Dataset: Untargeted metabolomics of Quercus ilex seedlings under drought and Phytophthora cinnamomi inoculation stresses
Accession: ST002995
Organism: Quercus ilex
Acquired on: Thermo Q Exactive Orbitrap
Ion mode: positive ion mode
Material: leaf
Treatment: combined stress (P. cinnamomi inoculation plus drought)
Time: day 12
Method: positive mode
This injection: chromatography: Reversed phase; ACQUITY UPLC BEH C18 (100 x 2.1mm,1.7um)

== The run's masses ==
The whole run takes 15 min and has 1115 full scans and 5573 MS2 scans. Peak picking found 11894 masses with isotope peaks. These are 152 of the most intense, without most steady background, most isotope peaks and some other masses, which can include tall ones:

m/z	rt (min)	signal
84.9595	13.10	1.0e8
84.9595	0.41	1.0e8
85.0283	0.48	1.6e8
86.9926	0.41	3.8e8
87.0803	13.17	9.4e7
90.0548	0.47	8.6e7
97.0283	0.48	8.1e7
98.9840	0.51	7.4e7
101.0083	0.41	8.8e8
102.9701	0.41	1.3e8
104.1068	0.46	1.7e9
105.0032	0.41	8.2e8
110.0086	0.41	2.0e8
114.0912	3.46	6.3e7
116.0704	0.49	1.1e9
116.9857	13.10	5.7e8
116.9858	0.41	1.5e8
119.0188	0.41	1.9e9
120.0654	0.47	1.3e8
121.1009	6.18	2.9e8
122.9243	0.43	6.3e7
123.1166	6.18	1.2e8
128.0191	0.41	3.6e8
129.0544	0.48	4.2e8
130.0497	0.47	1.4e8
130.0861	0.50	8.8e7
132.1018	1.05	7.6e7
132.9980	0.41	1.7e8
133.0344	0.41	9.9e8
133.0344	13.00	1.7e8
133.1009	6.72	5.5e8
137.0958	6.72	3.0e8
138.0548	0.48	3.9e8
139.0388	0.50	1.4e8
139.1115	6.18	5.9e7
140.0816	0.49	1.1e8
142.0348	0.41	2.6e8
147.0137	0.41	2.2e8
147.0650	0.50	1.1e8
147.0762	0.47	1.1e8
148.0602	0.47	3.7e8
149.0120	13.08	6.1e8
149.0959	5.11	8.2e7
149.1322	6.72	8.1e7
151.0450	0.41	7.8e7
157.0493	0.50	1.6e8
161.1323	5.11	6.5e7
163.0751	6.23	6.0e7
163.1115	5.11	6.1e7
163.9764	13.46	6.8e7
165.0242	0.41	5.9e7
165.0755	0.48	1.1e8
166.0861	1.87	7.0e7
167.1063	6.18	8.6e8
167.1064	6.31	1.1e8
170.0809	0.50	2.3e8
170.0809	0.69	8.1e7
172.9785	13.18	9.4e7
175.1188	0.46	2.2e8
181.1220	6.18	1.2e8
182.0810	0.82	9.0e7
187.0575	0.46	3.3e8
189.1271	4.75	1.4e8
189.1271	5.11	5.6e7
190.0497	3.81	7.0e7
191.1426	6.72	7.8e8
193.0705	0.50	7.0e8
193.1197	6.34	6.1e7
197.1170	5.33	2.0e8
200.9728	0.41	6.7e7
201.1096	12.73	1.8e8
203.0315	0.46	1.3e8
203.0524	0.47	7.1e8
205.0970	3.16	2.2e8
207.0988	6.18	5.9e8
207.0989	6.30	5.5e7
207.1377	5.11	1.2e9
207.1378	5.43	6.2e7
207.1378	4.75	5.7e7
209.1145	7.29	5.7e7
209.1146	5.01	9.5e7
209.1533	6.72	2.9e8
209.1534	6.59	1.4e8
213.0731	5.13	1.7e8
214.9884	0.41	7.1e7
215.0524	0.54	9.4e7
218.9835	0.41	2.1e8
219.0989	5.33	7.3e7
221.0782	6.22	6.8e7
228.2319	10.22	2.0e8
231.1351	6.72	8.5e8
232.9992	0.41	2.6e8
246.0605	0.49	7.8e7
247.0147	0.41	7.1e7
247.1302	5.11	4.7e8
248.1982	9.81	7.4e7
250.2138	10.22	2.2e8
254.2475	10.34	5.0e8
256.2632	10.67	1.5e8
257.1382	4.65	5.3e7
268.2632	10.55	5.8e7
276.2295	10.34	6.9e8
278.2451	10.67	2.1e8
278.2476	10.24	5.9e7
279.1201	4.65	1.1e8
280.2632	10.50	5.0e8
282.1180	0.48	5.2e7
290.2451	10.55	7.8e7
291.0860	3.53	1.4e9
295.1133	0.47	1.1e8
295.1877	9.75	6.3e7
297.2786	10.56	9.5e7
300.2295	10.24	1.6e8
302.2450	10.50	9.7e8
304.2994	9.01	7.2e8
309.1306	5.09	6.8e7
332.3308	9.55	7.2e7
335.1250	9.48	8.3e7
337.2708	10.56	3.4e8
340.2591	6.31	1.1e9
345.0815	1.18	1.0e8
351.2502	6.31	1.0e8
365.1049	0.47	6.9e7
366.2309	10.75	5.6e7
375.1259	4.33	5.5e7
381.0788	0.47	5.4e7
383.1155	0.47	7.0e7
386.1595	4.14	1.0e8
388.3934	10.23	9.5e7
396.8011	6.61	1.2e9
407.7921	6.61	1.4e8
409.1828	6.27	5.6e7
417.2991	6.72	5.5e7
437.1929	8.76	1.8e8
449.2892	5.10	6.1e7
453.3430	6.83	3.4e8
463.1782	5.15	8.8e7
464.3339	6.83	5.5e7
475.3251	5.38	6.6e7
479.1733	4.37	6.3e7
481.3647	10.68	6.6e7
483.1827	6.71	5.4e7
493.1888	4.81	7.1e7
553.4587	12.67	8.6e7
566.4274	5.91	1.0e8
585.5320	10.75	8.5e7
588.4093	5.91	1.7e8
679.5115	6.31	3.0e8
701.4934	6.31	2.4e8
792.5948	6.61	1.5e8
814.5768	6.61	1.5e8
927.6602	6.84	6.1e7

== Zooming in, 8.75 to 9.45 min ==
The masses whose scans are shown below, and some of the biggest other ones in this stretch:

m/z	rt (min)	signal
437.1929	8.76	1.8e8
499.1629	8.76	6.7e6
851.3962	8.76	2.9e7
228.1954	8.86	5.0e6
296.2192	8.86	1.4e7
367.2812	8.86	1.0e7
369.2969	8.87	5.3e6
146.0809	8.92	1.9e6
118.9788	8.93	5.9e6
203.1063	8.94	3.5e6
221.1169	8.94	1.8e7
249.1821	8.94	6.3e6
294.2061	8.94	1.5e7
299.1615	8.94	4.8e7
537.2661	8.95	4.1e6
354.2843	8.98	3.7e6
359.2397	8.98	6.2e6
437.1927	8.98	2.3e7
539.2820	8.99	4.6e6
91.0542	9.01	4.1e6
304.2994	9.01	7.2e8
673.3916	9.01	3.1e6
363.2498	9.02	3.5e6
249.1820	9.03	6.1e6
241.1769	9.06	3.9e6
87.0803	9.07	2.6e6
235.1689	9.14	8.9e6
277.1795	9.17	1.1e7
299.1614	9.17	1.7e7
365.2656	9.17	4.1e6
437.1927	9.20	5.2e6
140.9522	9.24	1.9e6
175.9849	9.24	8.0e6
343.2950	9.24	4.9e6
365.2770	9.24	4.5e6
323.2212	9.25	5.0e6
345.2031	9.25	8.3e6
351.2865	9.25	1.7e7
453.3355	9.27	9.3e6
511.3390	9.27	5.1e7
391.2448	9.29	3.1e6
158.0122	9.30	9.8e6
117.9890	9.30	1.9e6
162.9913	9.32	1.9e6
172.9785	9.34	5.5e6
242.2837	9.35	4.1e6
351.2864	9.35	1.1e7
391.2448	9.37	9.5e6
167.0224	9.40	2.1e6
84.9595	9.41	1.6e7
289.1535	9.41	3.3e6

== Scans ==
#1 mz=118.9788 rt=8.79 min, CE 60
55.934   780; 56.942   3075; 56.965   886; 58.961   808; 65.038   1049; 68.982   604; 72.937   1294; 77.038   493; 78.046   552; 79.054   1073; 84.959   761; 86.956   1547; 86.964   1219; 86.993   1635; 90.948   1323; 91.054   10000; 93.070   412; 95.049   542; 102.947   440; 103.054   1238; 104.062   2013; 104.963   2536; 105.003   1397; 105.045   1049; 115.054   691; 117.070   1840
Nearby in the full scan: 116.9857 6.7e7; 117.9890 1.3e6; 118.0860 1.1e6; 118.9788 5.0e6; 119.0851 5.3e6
Unknown. The spectrum may be mixed.

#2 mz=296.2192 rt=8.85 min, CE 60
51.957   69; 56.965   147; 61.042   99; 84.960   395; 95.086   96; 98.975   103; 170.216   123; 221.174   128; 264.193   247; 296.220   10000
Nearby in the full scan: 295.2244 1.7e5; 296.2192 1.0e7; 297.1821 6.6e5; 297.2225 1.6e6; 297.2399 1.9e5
Neutral losses: CH4O to 264.193. Fragments with one fitting formula: 95.086 C7H11+.

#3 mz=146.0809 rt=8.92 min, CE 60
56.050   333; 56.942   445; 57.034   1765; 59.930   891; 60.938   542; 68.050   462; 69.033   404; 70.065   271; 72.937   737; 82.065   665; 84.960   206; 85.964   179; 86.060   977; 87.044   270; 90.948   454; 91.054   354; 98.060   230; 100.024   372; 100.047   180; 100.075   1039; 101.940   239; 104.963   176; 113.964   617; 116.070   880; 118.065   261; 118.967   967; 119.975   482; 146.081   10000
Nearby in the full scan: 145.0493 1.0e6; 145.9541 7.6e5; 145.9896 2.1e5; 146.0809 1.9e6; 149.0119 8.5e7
Ion formula C6H12NO3+; adduct and structure open.
Peaks: 146.081: C6H12NO3+ precursor; 116.070: C5H10NO2+ (loss of CH2O); 100.075: C5H10NO+ (loss of CH2O2); 98.060: C5H8NO+ (loss of CH4O2); 87.044: C4H7O2+ (loss of C2H5NO); 86.060: C4H8NO+ (loss of C2H4O2); 82.065: C5H8N+ (loss of CH2O2 + H2O); 70.065: C4H8N+ (loss of C2H4O3); 69.033: C4H5O+ (loss of C2H7NO2); 68.050: C4H6N+ (loss of C2H6O3); 57.034: C3H5O+ (loss of C3H7NO2); 56.050: C3H6N+ (loss of C3H6O3)
Chance of each structure for C6H11NO3 [M+H]+: OCC12COCN1COC2 (21%); other (79%)

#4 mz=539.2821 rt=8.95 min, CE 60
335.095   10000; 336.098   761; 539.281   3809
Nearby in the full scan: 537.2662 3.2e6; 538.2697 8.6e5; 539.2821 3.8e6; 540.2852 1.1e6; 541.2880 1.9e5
C26H44NaO10+; most likely C26H44O10 as [M+Na]+. No structure assigned. Likely class: Prenol lipids.
Peaks: 539.281: C26H44NaO10+ precursor; 335.095: C11H20NaO10+
Chance of each structure for C26H44O10 [M+Na]+: CC1CCC(C(C)(C)OC2OC(COC3OCC(O)C(O)C3O)C(O)C(O)C2O)CC2=C1CCC2C (34%); CC1=CCCC2(C)CCC(C(C)(C)OC3OC(COC4OCC(O)C(O)C4O)C(O)C(O)C3O)CC12 (in silico) (4%); other (62%)

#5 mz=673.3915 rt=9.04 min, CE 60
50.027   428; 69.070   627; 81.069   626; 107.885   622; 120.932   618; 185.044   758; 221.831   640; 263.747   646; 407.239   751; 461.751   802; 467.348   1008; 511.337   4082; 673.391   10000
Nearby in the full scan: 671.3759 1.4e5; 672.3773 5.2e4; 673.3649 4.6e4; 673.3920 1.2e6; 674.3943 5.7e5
Best ion formula, uncertain: C36H58NaO10+.

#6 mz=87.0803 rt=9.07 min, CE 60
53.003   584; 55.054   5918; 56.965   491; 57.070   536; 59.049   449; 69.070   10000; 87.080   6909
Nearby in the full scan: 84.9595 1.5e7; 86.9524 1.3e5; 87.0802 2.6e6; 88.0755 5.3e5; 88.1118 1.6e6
C5H11O+; most likely C5H10O as [M+H]+. No structure assigned. Likely class: Organooxygen compounds.
Peaks: 87.080: C5H11O+ precursor; 69.070: C5H9+ (loss of H2O); 59.049: C3H7O+ (loss of C2H4); 57.070: C4H9+ (loss of CH2O); 55.054: C4H7+ (loss of CH4O)
Chance of each structure for C5H10O [M+H]+: Pentanal, CCCCC=O (6%); 2-Pentanone, CCCC(C)=O (5%); Isovaleraldehyde, CC(C)CC=O (5%); other (84%)

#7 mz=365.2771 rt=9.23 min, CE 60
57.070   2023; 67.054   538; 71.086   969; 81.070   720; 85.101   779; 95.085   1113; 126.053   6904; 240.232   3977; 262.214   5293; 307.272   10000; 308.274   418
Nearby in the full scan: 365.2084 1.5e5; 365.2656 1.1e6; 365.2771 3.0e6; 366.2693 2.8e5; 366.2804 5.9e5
Fragments with one fitting formula: 95.085 C7H11+, 85.101 C6H13+, 81.070 C6H9+, 71.086 C5H11+, 67.054 C5H7+, 57.070 C4H9+. Tentative formulas, best first: C19H38N2NaO3+ 0.29.

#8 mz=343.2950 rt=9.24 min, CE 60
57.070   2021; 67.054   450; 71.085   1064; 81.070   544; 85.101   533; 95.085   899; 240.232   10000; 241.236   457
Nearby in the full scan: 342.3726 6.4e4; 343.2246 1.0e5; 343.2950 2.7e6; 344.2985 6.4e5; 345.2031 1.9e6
[M+H]+ of Lauramidopropyl betaine (C19H38N2O3); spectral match. CCCCCCCCCCCC(=O)NCCC[N+](C)(C)CC(=O)[O-] The spectrum does not place double bonds or branches.
Peaks: 240.232: C15H30NO+; 95.085: C7H11+; 85.101: C6H13+; 81.070: C6H9+; 71.085: C5H11+; 67.054: C5H7+; 57.070: C4H9+

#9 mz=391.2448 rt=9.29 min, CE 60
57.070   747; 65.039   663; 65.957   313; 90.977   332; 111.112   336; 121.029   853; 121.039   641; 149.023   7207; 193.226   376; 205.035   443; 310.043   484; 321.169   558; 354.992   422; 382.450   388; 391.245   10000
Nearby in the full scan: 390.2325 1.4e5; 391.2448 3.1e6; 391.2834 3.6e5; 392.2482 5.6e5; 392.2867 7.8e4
Fragments with one fitting formula: 65.039 C5H5+, 57.070 C4H9+.

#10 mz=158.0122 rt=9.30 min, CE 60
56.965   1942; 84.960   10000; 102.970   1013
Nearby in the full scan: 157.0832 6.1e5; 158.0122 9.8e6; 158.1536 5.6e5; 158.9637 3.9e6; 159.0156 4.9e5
Reads as inorganic or metal-containing ion.

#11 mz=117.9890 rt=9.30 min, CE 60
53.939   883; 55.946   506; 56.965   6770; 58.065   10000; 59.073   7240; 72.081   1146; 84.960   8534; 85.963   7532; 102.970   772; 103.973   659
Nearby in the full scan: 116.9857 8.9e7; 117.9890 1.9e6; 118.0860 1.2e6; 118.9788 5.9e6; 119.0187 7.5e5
Reads as inorganic or metal-containing ion.

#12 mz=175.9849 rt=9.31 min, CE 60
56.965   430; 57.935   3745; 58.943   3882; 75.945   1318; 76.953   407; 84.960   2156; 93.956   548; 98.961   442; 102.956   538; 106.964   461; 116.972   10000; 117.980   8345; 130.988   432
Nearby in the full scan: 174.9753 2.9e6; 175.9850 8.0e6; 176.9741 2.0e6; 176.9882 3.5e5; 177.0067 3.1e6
Reads as inorganic or metal-containing ion.

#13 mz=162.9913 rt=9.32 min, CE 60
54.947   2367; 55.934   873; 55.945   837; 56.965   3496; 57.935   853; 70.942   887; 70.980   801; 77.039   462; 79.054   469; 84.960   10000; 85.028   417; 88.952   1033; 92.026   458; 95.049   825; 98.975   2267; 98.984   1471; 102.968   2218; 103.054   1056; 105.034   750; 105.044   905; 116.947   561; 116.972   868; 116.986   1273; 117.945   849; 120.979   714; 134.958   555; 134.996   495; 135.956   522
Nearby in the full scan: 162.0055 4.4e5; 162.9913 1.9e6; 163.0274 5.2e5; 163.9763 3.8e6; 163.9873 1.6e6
Reads as inorganic or metal-containing ion. The spectrum may be mixed.

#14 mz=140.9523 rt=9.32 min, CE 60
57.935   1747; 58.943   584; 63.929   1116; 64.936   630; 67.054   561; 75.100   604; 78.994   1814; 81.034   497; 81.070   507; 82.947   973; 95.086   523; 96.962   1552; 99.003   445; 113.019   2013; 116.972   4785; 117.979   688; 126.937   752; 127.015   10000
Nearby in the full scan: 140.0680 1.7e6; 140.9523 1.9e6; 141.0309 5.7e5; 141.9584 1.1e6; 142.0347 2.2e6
Neutral losses: CO2 to 96.962.

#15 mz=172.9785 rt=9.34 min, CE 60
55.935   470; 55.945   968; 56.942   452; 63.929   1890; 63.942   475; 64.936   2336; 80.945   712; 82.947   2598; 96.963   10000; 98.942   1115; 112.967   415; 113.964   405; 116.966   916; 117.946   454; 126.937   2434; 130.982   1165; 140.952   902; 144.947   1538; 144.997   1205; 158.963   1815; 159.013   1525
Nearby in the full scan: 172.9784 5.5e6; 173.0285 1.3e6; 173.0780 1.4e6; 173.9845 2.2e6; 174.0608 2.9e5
Reads as inorganic or metal-containing ion.

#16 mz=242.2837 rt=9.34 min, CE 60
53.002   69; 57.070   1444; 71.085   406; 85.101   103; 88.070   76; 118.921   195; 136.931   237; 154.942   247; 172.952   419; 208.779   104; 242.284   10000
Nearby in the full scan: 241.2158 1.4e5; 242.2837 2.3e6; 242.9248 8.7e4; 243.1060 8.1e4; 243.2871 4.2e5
Ion formula C16H36N+; adduct and structure open. Likely class: Organonitrogen compounds. A better scan would help confirm this.
Peaks: 242.284: C16H36N+ precursor; 85.101: C6H13+; 71.085: C5H11+; 57.070: C4H9+

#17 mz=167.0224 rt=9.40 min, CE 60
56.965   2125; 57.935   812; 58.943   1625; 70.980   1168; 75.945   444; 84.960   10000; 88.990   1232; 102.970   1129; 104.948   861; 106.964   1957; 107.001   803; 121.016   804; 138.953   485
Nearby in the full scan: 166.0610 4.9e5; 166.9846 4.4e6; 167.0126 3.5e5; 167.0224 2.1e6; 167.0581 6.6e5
Reads as inorganic or metal-containing ion. The spectrum may be mixed.

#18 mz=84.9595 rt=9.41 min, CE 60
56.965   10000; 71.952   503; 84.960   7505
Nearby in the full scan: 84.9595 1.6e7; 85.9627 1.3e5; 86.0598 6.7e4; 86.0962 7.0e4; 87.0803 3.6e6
Reads as inorganic or metal-containing ion.

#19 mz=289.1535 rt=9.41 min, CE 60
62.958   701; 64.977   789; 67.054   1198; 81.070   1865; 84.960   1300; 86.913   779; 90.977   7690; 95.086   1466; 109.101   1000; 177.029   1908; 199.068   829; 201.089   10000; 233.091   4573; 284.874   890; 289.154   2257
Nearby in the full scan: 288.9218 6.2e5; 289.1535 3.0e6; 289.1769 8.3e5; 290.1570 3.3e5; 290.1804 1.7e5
Ion formula C12H27NaO4P+; adduct and structure open. This ion alone may not settle the call. Much of the strong signal is not assigned to this ion.

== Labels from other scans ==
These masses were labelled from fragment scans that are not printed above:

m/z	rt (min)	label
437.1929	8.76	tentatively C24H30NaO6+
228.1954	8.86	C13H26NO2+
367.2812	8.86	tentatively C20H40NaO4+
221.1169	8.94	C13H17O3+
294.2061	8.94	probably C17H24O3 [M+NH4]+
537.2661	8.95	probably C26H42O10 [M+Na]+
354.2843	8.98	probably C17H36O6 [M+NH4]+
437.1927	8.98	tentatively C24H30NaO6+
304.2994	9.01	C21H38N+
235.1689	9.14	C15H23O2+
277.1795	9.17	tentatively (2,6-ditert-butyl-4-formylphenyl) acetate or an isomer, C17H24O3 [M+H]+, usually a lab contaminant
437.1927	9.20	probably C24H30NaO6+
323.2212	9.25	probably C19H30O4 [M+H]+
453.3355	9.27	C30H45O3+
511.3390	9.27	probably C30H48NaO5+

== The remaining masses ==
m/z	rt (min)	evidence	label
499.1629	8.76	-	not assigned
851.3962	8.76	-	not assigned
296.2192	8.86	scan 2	not assigned
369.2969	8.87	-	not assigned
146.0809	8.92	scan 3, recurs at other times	C6H12NO3+ (perhaps background, or a peak's tail)
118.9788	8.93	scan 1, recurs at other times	not assigned (perhaps background, or a peak's tail)
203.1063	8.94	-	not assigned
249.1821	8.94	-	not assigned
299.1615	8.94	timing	probably [M+Na]+ of the molecule that gives 294.2061 (C17H24O3)
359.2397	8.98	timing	probably [M+Na]+ of the molecule that gives 354.2843 (C17H36O6)
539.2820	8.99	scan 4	probably C26H44O10 [M+Na]+
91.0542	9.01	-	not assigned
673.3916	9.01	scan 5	tentatively C36H58NaO10+
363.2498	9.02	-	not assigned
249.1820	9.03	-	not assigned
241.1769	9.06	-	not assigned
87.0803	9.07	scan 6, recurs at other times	probably C5H10O [M+H]+ (perhaps background, or a peak's tail)
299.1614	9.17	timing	probably [M+Na]+ of the molecule that gives 277.1795 (tentatively (2,6-ditert-butyl-4-formylphenyl) acetate or an isomer), usually a lab contaminant
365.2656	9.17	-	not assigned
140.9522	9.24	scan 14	not assigned
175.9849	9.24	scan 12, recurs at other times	probably an inorganic or metal-containing ion (perhaps background, or a peak's tail)
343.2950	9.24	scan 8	putatively Lauramidopropyl betaine or an isomer, C19H38N2O3 [M+H]+, usually a lab contaminant
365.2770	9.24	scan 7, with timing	probably [M+Na]+ of the molecule that gives 343.2950 (putatively Lauramidopropyl betaine or an isomer), usually a lab contaminant
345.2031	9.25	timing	probably [M+Na]+ of the molecule that gives 323.2212 (C19H30O4)
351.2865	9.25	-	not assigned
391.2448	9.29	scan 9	not assigned
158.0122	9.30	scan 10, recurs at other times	probably an inorganic or metal-containing ion (perhaps background, or a peak's tail)
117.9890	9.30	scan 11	probably an inorganic or metal-containing ion
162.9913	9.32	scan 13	probably an inorganic or metal-containing ion
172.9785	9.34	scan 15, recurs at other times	probably an inorganic or metal-containing ion (perhaps background, or a peak's tail)
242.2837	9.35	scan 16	probably C16H36N+
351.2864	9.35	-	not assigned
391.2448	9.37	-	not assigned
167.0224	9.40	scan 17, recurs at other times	probably an inorganic or metal-containing ion (perhaps background, or a peak's tail)
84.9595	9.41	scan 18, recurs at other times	probably an inorganic or metal-containing ion (perhaps background, or a peak's tail)
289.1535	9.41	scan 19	probably C12H27NaO4P+ (the spectrum may be mixed)

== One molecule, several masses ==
- At 8.94 min, 2 masses probably come from one molecule, C17H24O3: 294.2061 [M+NH4]+ and 299.1615 [M+Na]+.
- At 8.98 min, 2 masses probably come from one molecule, C17H36O6: 354.2843 [M+NH4]+ and 359.2397 [M+Na]+.
- At 9.17 min, 2 masses probably come from one molecule, tentatively (2,6-ditert-butyl-4-formylphenyl) acetate or an isomer (C17H24O3), usually a lab contaminant: 277.1795 [M+H]+ and 299.1614 [M+Na]+.
- At 9.24 min, 2 masses probably come from one molecule, putatively Lauramidopropyl betaine or an isomer (C19H38N2O3), usually a lab contaminant: 343.2950 [M+H]+ and 365.2770 [M+Na]+.
- At 9.25 min, 2 masses probably come from one molecule, C19H30O4: 323.2212 [M+H]+ and 345.2031 [M+Na]+.